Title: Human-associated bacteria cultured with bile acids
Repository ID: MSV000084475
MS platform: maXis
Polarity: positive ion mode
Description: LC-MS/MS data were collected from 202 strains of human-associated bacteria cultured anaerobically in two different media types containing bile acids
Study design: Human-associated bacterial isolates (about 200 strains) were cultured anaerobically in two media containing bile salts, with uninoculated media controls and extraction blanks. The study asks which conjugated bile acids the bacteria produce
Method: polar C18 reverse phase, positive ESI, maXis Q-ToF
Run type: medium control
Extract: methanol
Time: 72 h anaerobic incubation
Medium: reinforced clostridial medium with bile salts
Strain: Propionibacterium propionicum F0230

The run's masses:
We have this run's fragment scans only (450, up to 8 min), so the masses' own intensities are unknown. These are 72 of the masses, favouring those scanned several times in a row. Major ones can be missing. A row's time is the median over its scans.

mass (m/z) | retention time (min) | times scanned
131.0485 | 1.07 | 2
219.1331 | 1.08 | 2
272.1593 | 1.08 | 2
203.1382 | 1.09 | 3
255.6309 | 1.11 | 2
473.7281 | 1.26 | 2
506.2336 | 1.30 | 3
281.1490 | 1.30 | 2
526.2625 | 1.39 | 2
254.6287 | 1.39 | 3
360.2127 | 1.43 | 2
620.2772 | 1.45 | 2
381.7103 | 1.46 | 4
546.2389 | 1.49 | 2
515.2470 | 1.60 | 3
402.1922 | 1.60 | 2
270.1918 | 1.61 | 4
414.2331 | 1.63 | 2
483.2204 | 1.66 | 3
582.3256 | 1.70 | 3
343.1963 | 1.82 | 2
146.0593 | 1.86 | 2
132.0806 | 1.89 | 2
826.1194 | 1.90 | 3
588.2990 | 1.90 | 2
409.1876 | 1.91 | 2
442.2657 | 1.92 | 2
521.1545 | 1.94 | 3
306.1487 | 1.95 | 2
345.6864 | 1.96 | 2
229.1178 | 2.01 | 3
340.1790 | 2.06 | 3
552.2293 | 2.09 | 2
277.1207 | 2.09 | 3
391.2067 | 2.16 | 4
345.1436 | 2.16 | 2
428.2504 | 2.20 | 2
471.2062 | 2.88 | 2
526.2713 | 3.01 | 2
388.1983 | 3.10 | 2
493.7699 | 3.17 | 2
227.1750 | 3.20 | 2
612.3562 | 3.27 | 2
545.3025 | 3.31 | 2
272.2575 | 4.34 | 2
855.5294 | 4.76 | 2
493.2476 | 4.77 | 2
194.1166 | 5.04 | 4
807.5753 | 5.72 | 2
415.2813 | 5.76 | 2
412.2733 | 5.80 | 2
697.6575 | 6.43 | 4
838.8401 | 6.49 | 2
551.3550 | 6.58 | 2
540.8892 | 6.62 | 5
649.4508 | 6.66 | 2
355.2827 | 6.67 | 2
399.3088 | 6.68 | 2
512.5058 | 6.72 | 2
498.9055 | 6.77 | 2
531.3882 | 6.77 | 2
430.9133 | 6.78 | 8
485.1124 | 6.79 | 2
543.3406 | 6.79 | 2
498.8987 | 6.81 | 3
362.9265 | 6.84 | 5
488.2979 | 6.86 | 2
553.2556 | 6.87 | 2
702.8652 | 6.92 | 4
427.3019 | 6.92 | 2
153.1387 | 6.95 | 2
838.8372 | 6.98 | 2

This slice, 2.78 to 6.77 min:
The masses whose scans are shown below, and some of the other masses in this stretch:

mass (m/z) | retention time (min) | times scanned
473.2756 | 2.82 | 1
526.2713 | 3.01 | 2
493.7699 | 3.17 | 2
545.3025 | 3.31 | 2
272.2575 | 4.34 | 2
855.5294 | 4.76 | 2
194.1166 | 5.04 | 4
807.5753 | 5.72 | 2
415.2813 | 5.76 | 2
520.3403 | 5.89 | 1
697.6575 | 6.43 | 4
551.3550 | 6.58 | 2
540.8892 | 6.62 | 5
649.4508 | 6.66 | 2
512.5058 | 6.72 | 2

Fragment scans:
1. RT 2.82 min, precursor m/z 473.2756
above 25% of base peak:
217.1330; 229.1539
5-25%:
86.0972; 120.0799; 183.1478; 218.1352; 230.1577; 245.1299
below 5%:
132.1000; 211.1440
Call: C25H37N4O5+; most likely C25H36N4O5 as [M+H]+. No structure assigned. Confidence 0.96. Class: Polypeptides.
Assigned peaks:
229.1539 C11H21N2O3+
217.1330 C13H17N2O+
211.1440 C11H19N2O2+
120.0799 C8H10N+
86.0972 C5H12N+
Ranked candidates for C25H36N4O5 [M+H]+:
CCC(C)C(NC(=O)C1CCCN1C(=O)C(Cc1ccccc1)NC(=O)C1CCCN1)C(=O)O (in silico), p=19%
CC(C)CC(NC(=O)C1CCCN1C(=O)C(Cc1ccccc1)NC(=O)C1CCCN1)C(=O)O (in silico), p=3%
none of these, p=78%

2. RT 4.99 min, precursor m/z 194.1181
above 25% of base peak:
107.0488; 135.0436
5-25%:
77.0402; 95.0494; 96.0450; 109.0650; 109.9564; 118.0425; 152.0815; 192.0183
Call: The ion is C11H16NO2+. Confidence 0.99.
Assigned peaks:
135.0436 C8H7O2+
109.0650 C7H9O+
107.0488 C7H7O+
96.0450 C5H6NO+
95.0494 C6H7O+

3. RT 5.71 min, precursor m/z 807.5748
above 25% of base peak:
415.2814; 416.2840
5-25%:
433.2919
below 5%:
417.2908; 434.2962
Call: The ion is C48H80NaO8+. Confidence 0.97. Class: Steroids and steroid derivatives.
Assigned peaks:
433.2919 C24H42NaO5+
415.2814 C24H40NaO4+

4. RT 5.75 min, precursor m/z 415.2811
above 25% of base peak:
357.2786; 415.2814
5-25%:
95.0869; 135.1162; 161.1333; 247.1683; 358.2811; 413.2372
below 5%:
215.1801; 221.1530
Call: The ion is C24H40NaO4+. Confidence 1.00. Class: Steroids and steroid derivatives. May be an in-source fragment.
Assigned peaks:
415.2814 precursor
357.2786 C24H37O2+
221.1530 C14H21O2+
215.1801 C16H23+
161.1333 C12H17+
135.1162 C10H15+

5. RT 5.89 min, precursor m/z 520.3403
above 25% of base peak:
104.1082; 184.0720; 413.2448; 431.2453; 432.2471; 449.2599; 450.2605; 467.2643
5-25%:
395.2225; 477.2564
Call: Lipid: LPC 18:2 (C26H50NO7P, [M+H]+). The chain is known only by its carbons and double bonds.
Assigned peaks:
431.2453 C21H38NO6P+•

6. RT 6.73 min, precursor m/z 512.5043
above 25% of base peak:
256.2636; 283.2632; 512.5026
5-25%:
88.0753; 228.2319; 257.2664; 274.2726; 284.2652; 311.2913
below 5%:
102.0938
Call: The ion is C32H66NO3+. Confidence 0.94. Class: Fatty Acyls.
Assigned peaks:
512.5026 precursor
283.2632 C18H35O2+
274.2726 C16H36NO2+
256.2636 C16H34NO+
228.2319 C14H30NO+
88.0753 C4H10NO+

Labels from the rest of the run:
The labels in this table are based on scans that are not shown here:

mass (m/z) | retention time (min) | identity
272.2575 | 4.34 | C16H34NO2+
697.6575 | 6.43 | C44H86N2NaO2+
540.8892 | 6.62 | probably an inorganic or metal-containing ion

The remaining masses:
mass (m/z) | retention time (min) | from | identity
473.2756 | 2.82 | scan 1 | probably C25H36N4O5 [M+H]+
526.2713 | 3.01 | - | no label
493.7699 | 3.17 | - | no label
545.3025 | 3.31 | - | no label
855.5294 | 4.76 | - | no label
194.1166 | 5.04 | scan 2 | C11H16NO2+
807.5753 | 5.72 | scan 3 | C48H80NaO8+
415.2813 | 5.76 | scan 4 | C24H40NaO4+
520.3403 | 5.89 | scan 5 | LPC 18:2, C26H50NO7P [M+H]+
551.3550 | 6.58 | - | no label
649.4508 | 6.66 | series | likely an ethoxylated polymer, in a series with steps of C2H4O
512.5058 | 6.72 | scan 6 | C32H66NO3+